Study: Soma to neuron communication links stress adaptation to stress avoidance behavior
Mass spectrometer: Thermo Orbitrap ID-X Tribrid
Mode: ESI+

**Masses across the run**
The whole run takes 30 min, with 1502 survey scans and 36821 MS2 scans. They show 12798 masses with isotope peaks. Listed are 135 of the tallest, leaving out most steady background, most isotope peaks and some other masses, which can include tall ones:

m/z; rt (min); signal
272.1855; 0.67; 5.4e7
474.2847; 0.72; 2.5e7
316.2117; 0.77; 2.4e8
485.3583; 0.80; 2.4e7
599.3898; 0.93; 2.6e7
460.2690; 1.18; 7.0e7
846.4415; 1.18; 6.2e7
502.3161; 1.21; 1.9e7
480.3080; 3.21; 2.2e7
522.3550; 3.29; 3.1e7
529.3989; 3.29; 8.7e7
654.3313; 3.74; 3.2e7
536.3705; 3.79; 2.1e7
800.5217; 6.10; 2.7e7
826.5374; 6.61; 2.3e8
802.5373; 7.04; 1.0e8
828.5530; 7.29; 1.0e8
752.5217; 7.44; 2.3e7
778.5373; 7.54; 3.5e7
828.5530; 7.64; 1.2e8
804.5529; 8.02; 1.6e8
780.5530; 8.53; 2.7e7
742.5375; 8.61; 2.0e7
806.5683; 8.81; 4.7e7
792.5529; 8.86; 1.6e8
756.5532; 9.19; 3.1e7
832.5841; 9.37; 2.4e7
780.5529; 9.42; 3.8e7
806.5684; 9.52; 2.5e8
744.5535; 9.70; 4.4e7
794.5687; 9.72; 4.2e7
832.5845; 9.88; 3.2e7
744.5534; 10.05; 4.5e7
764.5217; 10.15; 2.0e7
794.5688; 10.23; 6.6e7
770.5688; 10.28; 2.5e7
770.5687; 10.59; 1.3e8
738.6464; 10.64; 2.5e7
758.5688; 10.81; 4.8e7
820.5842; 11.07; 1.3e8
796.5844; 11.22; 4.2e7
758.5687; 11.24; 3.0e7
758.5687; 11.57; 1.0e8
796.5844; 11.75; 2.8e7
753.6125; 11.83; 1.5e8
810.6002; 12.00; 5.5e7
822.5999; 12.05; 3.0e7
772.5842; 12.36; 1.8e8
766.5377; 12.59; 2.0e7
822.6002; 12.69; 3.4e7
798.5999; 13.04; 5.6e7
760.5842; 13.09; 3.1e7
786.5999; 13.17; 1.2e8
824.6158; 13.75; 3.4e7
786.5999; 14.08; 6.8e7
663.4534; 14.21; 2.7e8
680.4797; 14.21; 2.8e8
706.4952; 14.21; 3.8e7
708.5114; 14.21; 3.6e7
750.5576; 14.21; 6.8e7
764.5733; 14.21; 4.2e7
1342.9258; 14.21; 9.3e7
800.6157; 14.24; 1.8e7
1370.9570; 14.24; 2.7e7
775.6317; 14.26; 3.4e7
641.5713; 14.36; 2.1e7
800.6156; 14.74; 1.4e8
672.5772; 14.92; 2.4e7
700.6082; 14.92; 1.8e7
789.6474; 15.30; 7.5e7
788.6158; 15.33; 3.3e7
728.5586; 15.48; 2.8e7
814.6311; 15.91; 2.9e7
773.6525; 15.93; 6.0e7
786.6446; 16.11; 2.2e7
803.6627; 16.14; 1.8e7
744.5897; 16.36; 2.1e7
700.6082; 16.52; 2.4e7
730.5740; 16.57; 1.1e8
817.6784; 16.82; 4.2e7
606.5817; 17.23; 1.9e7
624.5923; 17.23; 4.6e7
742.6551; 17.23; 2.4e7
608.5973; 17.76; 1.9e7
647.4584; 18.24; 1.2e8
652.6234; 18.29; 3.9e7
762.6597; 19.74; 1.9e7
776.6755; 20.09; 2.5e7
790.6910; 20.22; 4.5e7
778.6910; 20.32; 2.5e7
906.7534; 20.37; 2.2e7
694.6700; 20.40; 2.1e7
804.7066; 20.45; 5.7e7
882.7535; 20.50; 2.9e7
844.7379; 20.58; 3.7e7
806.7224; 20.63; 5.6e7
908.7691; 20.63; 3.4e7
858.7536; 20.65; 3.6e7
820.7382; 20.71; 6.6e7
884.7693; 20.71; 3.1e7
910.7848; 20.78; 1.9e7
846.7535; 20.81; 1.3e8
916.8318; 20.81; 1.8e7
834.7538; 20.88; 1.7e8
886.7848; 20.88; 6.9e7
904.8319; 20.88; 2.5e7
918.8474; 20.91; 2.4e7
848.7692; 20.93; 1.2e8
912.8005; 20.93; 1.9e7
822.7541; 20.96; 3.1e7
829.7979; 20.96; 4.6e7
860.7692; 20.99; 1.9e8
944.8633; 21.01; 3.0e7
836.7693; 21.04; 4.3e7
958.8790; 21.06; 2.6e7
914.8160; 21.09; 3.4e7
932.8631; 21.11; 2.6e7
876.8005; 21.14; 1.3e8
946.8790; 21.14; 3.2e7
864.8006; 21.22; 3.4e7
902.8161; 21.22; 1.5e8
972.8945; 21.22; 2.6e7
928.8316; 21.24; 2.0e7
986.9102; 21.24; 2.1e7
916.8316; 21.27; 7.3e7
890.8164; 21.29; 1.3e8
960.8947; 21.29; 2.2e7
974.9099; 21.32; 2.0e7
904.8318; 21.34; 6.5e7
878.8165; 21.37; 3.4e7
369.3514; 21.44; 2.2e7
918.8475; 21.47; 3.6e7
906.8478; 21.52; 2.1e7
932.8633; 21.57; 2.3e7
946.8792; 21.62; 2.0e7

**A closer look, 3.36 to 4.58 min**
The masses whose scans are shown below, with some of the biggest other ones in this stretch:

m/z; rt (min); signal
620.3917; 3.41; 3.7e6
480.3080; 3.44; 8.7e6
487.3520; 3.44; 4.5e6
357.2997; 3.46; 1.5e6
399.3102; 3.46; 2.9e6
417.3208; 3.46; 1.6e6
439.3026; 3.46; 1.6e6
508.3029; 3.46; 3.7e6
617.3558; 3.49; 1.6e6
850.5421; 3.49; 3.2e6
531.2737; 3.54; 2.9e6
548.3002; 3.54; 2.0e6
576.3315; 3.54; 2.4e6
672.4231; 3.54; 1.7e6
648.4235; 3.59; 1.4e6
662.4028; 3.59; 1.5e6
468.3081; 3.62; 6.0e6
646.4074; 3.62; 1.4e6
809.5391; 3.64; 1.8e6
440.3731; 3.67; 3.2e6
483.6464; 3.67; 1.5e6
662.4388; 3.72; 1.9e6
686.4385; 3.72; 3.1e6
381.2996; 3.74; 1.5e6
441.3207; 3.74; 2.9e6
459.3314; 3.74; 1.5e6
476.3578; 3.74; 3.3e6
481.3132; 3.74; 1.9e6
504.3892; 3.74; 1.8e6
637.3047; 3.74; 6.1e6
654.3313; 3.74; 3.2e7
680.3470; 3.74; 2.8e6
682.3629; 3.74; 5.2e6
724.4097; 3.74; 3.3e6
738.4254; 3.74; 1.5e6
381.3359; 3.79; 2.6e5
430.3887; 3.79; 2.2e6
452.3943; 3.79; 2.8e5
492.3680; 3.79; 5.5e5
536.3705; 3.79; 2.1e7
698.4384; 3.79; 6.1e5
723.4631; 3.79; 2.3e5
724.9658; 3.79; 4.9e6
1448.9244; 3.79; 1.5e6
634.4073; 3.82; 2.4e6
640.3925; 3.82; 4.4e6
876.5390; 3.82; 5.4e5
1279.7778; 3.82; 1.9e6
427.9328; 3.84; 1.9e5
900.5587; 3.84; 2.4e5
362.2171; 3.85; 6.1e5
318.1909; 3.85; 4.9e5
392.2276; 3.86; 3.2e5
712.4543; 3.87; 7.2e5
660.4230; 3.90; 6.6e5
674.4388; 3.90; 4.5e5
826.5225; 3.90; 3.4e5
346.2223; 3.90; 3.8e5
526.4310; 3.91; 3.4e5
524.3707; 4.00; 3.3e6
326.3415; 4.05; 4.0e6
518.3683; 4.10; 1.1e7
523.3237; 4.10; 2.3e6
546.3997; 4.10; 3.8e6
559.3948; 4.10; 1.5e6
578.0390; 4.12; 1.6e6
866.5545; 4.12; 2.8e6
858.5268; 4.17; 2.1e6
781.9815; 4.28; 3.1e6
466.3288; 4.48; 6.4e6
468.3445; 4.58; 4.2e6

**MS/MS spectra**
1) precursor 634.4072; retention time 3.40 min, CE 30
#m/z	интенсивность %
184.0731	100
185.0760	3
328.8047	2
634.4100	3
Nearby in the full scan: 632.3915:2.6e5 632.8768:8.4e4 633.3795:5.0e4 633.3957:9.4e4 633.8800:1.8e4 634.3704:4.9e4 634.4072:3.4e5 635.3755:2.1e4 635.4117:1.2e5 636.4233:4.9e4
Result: Probably PS 26:0, C32H62NO10P, as [M+H-H2O]+.
Annotated peaks:
  634.4100 C32H61NO9P+ (precursor)
  184.0731 C5H15NO4P+

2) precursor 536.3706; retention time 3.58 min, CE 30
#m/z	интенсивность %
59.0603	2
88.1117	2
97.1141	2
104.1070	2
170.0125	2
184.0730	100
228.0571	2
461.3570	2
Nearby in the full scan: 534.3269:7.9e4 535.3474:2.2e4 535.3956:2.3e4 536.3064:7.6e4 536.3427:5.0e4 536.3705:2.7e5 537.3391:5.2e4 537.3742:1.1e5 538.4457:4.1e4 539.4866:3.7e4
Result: Level 3: LPC 19:1 | C27H54NO7P | [M+H]+.
Annotated peaks:
  184.0730 C5H15NO4P+

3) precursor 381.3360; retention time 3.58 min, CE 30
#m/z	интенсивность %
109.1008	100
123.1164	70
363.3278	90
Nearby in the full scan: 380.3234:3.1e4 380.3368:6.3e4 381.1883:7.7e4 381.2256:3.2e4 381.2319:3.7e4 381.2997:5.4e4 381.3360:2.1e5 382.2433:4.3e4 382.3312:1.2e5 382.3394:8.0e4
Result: Composition C24H45O3+; not identified further.
Annotated peaks:
  123.1164 C9H15+
  109.1008 C8H13+

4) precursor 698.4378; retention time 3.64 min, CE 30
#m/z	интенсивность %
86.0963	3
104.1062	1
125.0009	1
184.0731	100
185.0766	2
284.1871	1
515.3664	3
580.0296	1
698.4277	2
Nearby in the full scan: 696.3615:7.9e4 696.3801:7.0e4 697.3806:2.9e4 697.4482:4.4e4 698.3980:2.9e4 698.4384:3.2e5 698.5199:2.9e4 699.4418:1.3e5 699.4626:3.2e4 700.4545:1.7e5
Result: Tentative composition C35H66NNaO9P+. Another ion of the same compound would help confirm this.

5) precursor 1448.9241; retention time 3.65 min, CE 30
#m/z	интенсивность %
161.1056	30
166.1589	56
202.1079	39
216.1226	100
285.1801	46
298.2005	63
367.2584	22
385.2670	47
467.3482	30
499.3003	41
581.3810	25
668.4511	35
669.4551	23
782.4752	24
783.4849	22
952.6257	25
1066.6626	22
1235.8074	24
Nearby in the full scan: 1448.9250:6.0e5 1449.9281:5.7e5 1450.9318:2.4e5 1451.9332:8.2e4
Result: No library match. No formula scored well. Fragments with one fitting formula: 166.1589 C11H20N+.

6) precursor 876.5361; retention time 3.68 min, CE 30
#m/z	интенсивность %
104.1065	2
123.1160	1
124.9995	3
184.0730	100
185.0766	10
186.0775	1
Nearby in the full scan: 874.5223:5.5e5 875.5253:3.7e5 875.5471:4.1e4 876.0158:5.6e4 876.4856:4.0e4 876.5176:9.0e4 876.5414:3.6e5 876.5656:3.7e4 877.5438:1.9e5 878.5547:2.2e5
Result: Tentative composition C46H80NNaO11P+. Another ion of the same compound would help confirm this.

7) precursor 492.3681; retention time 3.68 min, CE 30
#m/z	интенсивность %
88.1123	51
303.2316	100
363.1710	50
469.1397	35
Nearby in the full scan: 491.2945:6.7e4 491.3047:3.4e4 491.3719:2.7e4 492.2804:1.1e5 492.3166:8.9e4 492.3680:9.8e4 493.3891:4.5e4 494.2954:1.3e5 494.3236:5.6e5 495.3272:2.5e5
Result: Tentative composition C29H50NO5+. The spectrum may be mixed.
Annotated peaks:
  303.2316 C20H31O2+
  88.1123 C5H14N+
Structure candidates for C29H49NO5 [M+H]+, most likely first:
  Lipstatin, CCCCCC=CCC=CCC(CC1OC(=O)C1CCCCCC)OC(=O)C(CC(C)C)NC=O 0.18
  something else 0.82

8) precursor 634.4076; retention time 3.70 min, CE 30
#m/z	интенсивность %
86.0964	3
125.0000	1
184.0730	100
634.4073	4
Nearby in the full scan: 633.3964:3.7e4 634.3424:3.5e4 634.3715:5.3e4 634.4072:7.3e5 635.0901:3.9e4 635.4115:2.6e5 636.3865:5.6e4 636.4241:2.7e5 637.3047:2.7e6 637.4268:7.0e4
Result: Probably PS 26:0, C32H62NO10P, as [M+H-H2O]+.
Annotated peaks:
  634.4073 C32H61NO9P+ (precursor)
  184.0730 C5H15NO4P+

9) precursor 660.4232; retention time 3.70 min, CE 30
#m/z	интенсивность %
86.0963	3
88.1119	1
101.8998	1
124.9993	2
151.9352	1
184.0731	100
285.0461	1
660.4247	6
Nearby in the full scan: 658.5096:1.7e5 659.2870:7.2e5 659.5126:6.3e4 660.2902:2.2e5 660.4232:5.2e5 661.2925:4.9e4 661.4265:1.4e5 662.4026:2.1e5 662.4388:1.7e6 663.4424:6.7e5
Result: Tentatively the lipid PS 28:1 (C34H64NO10P, [M+H-H2O]+). This scan alone may not settle the call.
Annotated peaks:
  660.4247 C34H63NO9P+ (precursor)
  184.0731 C5H15NO4P+

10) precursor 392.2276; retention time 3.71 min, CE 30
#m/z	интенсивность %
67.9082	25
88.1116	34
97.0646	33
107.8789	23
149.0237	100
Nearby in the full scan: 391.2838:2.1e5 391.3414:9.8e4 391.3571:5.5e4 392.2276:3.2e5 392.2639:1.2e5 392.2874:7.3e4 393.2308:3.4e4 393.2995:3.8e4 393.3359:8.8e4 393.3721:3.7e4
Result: Tentative composition C18H34NO8+. This scan alone may not settle the call.
Annotated peaks:
  149.0237 C8H5O3+
  97.0646 C6H9O+
  88.1116 C5H14N+

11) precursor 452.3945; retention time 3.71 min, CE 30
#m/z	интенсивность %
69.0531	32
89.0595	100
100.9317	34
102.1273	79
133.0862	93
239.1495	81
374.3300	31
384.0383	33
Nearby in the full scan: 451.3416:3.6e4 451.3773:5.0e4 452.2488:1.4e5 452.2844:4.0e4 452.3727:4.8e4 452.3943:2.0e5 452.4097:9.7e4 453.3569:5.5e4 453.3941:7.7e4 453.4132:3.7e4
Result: Tentative composition C24H54NO6+. The spectrum may be mixed.

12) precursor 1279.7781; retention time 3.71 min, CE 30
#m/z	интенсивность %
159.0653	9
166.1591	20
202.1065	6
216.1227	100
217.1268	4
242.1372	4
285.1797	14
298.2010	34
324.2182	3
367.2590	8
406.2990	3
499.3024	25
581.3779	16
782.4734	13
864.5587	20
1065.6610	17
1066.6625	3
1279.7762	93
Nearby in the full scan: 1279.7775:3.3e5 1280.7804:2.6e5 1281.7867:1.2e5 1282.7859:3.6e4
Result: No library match. No formula scored well. Fragments with one fitting formula: 166.1591 C11H20N+, 159.0653 C7H11O4+.

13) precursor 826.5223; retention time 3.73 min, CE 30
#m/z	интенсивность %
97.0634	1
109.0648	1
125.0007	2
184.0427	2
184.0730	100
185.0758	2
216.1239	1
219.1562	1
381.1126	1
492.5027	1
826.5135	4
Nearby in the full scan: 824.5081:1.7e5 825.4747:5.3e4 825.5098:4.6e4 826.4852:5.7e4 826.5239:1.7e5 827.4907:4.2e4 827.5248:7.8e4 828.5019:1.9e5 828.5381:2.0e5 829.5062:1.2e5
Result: Tentative composition C44H77NO11P+.
Annotated peaks:
  826.5135 C44H77NO11P+ (precursor)
  184.0730 C5H15NO4P+

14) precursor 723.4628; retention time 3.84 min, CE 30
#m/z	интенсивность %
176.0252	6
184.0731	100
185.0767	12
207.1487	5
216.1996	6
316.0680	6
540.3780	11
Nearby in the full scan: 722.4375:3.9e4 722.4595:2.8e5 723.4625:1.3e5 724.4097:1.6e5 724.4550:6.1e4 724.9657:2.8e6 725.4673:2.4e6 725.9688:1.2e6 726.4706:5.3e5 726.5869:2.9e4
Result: Tentatively the lipid PC 28:2;O3 (C36H68NO11P, [M+H]+). What was isolated is the M+1 isotope of that ion.

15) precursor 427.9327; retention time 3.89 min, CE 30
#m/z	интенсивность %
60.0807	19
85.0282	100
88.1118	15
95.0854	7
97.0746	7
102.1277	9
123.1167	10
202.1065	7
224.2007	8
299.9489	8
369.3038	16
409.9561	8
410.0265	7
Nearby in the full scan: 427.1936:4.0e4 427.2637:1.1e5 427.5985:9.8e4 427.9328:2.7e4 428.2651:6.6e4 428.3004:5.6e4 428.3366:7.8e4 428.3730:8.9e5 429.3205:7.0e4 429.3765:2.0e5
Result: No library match. No formula scored well. Fragments with one fitting formula: 123.1167 C9H15+, 102.1277 C6H16N+, 95.0854 C7H11+, 88.1118 C5H14N+, 85.0282 C4H5O2+, 60.0807 C3H10N+. Commonly read as 85.0282 (the acylcarnitine marker), though other structures fit. The spectrum may be mixed.

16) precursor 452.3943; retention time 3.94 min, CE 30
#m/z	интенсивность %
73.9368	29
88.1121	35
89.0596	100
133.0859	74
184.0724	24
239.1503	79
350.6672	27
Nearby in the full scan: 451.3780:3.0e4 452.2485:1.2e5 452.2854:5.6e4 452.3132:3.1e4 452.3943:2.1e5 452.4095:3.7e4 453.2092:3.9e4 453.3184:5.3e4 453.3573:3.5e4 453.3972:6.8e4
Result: Tentative composition C24H54NO6+. Class: Organooxygen compounds. The spectrum may be mixed.

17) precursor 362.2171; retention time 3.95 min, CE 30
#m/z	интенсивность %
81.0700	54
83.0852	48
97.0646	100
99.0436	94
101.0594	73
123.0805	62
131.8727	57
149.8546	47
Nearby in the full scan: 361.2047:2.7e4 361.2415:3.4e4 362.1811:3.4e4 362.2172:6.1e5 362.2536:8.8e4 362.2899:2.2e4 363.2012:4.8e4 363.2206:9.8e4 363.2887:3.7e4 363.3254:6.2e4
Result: Tentative composition C17H32NO7+. This scan alone may not settle the call.
Annotated peaks:
  123.0805 C8H11O+
  101.0594 C5H9O2+
  99.0436 C5H7O2+
  97.0646 C6H9O+
  83.0852 C6H11+
  81.0700 C6H9+

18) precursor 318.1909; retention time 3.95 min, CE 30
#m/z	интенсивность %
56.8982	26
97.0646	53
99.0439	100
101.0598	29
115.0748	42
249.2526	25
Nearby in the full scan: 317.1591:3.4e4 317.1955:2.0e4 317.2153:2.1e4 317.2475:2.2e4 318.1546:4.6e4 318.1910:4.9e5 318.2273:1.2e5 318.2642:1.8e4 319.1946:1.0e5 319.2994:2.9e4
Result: Tentative composition C15H28NO6+.
Annotated peaks:
  115.0748 C6H11O2+
  101.0598 C5H9O2+
  99.0439 C5H7O2+
  97.0646 C6H9O+

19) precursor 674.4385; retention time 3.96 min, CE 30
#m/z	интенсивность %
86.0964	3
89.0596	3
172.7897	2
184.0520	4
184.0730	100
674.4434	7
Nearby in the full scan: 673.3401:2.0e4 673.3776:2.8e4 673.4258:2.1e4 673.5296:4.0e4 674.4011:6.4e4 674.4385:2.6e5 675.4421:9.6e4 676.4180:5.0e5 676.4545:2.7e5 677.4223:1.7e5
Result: Tentatively the lipid PS O-29:3 (C35H64NO9P, [M+H]+).
Annotated peaks:
  674.4434 C35H65NO9P+ (precursor)
  184.0730 C5H15NO4P+

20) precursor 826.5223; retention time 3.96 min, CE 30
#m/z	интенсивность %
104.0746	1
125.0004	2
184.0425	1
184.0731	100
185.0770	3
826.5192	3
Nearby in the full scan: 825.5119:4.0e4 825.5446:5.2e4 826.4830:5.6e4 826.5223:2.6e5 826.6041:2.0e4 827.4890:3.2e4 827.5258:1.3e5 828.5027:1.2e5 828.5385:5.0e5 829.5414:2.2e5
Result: Tentative composition C44H77NO11P+.
Annotated peaks:
  826.5192 C44H77NO11P+ (precursor)
  184.0731 C5H15NO4P+

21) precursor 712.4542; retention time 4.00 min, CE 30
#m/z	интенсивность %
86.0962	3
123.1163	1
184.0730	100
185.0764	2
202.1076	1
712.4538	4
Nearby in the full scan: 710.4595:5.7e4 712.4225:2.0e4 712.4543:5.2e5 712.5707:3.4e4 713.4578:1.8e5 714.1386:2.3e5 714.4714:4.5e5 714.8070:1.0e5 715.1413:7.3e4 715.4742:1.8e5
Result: Tentative composition C38H67NO9P+.
Annotated peaks:
  712.4538 C38H67NO9P+ (precursor)
  184.0730 C5H15NO4P+

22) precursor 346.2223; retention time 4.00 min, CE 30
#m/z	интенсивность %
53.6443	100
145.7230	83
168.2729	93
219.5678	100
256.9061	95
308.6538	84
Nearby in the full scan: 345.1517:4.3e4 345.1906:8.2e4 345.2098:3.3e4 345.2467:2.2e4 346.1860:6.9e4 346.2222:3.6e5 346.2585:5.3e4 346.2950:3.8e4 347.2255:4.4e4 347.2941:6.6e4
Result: Tentative composition C17H32NO6+. This scan alone may not settle the call. Some main peaks are unassigned, so the spectrum may be mixed.

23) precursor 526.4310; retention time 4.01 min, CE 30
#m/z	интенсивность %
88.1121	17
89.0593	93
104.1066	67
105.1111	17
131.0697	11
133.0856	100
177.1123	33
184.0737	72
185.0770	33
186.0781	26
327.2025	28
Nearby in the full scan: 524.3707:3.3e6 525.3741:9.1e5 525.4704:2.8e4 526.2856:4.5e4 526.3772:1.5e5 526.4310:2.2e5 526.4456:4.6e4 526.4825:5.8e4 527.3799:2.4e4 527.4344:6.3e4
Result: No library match. No formula scored well. Fragments with one fitting formula: 133.0856 C6H13O3+, 131.0697 C6H11O3+, 104.1066 C5H14NO+, 89.0593 C4H9O2+, 88.1121 C5H14N+. Commonly read as 133.0856 (polyethylene glycol unit), 104.1066 (choline), 89.0593 (polyethylene glycol unit), though other structures fit. The spectrum may be mixed.

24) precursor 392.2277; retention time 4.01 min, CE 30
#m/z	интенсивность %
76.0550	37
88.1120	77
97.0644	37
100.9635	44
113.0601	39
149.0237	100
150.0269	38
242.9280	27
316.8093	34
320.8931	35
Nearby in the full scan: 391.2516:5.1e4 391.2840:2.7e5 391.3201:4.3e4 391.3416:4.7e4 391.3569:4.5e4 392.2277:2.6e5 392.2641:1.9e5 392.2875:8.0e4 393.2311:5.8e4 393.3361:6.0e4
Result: Tentative composition C18H34NO8+. This scan alone may not settle the call. The spectrum may be mixed.
Annotated peaks:
  149.0237 C8H5O3+
  113.0601 C6H9O2+
  97.0644 C6H9O+
  88.1120 C5H14N+

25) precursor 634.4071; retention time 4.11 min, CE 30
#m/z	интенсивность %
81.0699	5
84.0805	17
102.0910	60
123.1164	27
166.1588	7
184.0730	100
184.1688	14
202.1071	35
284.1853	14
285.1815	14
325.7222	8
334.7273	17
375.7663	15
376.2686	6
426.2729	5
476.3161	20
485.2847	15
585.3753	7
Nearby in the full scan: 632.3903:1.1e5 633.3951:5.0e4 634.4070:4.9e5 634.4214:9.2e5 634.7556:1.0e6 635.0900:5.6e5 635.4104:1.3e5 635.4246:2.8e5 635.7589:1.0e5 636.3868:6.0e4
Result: Ion C32H61NO9P+, likely [M+H]+ of C32H60NO9P; structure open. Class: Glycerophospholipids. This scan alone may not settle the call. The spectrum may be mixed.
Annotated peaks:
  376.2686 C19H38NO6+
  285.1815 C12H30O5P+
  284.1853 C15H26NO4+
  202.1071 C9H16NO4+
  184.1688 C11H22NO+
  184.0730 C5H15NO4P+
  166.1588 C11H20N+
  123.1164 C9H15+
  102.0910 C5H12NO+
  84.0805 C5H10N+
  81.0699 C6H9+

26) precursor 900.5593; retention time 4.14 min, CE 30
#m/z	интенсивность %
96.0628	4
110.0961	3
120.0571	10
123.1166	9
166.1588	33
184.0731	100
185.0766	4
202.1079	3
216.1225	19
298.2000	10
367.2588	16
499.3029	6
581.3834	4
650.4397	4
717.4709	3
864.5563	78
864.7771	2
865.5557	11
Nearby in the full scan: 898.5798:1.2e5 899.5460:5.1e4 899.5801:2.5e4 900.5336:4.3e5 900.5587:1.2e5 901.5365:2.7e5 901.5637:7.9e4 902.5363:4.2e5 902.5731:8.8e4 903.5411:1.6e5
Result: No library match. No formula scored well. Fragments with one fitting formula: 166.1588 C11H20N+, 123.1166 C9H15+. The spectrum may be mixed.

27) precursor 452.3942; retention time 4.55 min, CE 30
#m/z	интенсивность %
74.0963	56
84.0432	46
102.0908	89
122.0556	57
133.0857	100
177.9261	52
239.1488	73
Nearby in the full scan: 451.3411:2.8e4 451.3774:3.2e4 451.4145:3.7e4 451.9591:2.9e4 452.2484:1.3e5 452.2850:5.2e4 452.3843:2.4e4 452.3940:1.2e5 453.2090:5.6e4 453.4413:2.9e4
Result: Tentative composition C24H54NO6+. The spectrum may be mixed.
Annotated peaks:
  239.1488 C10H23O6+

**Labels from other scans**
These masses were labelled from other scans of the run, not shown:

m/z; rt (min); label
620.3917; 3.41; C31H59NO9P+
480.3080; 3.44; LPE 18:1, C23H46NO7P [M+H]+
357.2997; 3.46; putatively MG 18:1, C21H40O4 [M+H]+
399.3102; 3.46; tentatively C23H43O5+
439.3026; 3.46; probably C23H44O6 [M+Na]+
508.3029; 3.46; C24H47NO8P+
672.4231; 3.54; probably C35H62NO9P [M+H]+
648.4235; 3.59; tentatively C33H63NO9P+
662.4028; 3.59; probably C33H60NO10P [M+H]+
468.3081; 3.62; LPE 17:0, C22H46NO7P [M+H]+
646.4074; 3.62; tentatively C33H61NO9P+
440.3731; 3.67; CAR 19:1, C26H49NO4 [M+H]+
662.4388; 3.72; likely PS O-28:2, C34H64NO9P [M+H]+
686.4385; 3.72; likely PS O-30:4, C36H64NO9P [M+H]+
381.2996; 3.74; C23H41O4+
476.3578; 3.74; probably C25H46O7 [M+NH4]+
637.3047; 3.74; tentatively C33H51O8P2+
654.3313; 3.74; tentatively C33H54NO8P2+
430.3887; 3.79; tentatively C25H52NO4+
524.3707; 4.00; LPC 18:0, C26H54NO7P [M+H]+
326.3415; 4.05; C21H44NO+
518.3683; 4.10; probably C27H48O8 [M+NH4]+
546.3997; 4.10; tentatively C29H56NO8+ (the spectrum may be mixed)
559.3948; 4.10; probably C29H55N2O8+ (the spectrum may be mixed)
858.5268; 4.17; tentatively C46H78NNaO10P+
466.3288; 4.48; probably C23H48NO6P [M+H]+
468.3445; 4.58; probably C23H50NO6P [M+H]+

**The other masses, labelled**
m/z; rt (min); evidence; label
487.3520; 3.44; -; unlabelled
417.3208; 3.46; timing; probably [M+H]+ of the molecule that gives 439.3026 (C23H44O6)
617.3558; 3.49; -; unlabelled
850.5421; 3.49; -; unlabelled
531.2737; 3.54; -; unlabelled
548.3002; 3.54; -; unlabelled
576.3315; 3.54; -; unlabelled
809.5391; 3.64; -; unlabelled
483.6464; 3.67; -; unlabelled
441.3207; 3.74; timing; probably [M+H-H2O]+ of the molecule that gives 476.3578 (C25H46O7)
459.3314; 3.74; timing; probably [M+H]+ of the molecule that gives 476.3578 (C25H46O7)
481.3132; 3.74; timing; probably [M+Na]+ of the molecule that gives 476.3578 (C25H46O7)
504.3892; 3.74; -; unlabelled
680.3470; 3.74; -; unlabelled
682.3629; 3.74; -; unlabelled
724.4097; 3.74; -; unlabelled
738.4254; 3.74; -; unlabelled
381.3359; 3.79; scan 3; C24H45O3+
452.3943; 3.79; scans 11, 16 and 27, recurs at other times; tentatively C24H54NO6+ (the spectrum may be mixed) (perhaps background, or a peak's tail)
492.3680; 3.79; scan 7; tentatively C29H50NO5+ (the spectrum may be mixed)
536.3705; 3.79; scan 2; LPC 19:1, C27H54NO7P [M+H]+
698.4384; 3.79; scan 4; tentatively C35H66NNaO9P+
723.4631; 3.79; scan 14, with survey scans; probably an isotope peak of 722.4596
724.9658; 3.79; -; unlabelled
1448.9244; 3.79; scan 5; unlabelled
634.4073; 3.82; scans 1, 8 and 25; likely PS 26:0, C32H62NO10P [M+H-H2O]+
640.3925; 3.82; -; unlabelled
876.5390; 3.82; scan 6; tentatively C46H80NNaO11P+
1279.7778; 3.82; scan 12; unlabelled
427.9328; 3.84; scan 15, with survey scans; probably an isotope peak of 427.2638
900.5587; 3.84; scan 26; unlabelled
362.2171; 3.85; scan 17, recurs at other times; tentatively C17H32NO7+ (perhaps background, or a peak's tail)
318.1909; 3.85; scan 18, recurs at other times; tentatively C15H28NO6+ (perhaps background, or a peak's tail)
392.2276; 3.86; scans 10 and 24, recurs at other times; tentatively C18H34NO8+ (perhaps background, or a peak's tail)
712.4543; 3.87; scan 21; tentatively C38H67NO9P+
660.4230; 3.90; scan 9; tentatively PS 28:1, C34H64NO10P [M+H-H2O]+
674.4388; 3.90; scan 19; tentatively PS O-29:3, C35H64NO9P [M+H]+
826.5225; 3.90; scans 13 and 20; tentatively C44H77NO11P+
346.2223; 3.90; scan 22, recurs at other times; tentatively C17H32NO6+ (the spectrum may be mixed) (perhaps background, or a peak's tail)
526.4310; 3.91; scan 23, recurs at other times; unlabelled (perhaps background, or a peak's tail)
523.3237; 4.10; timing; probably [M+Na]+ of the molecule that gives 518.3683 (C27H48O8)
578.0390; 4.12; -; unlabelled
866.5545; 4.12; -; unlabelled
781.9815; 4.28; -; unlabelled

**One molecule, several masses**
- At 3.46 min, 2 masses probably come from one molecule, C23H44O6: 439.3026 [M+Na]+ and 417.3208 [M+H]+.
- At 3.74 min, 4 masses probably come from one molecule, C25H46O7: 476.3578 [M+NH4]+, 459.3314 [M+H]+, 481.3132 [M+Na]+ and 441.3207 [M+H-H2O]+.
- At 4.10 min, 2 masses probably come from one molecule, C27H48O8: 518.3683 [M+NH4]+ and 523.3237 [M+Na]+.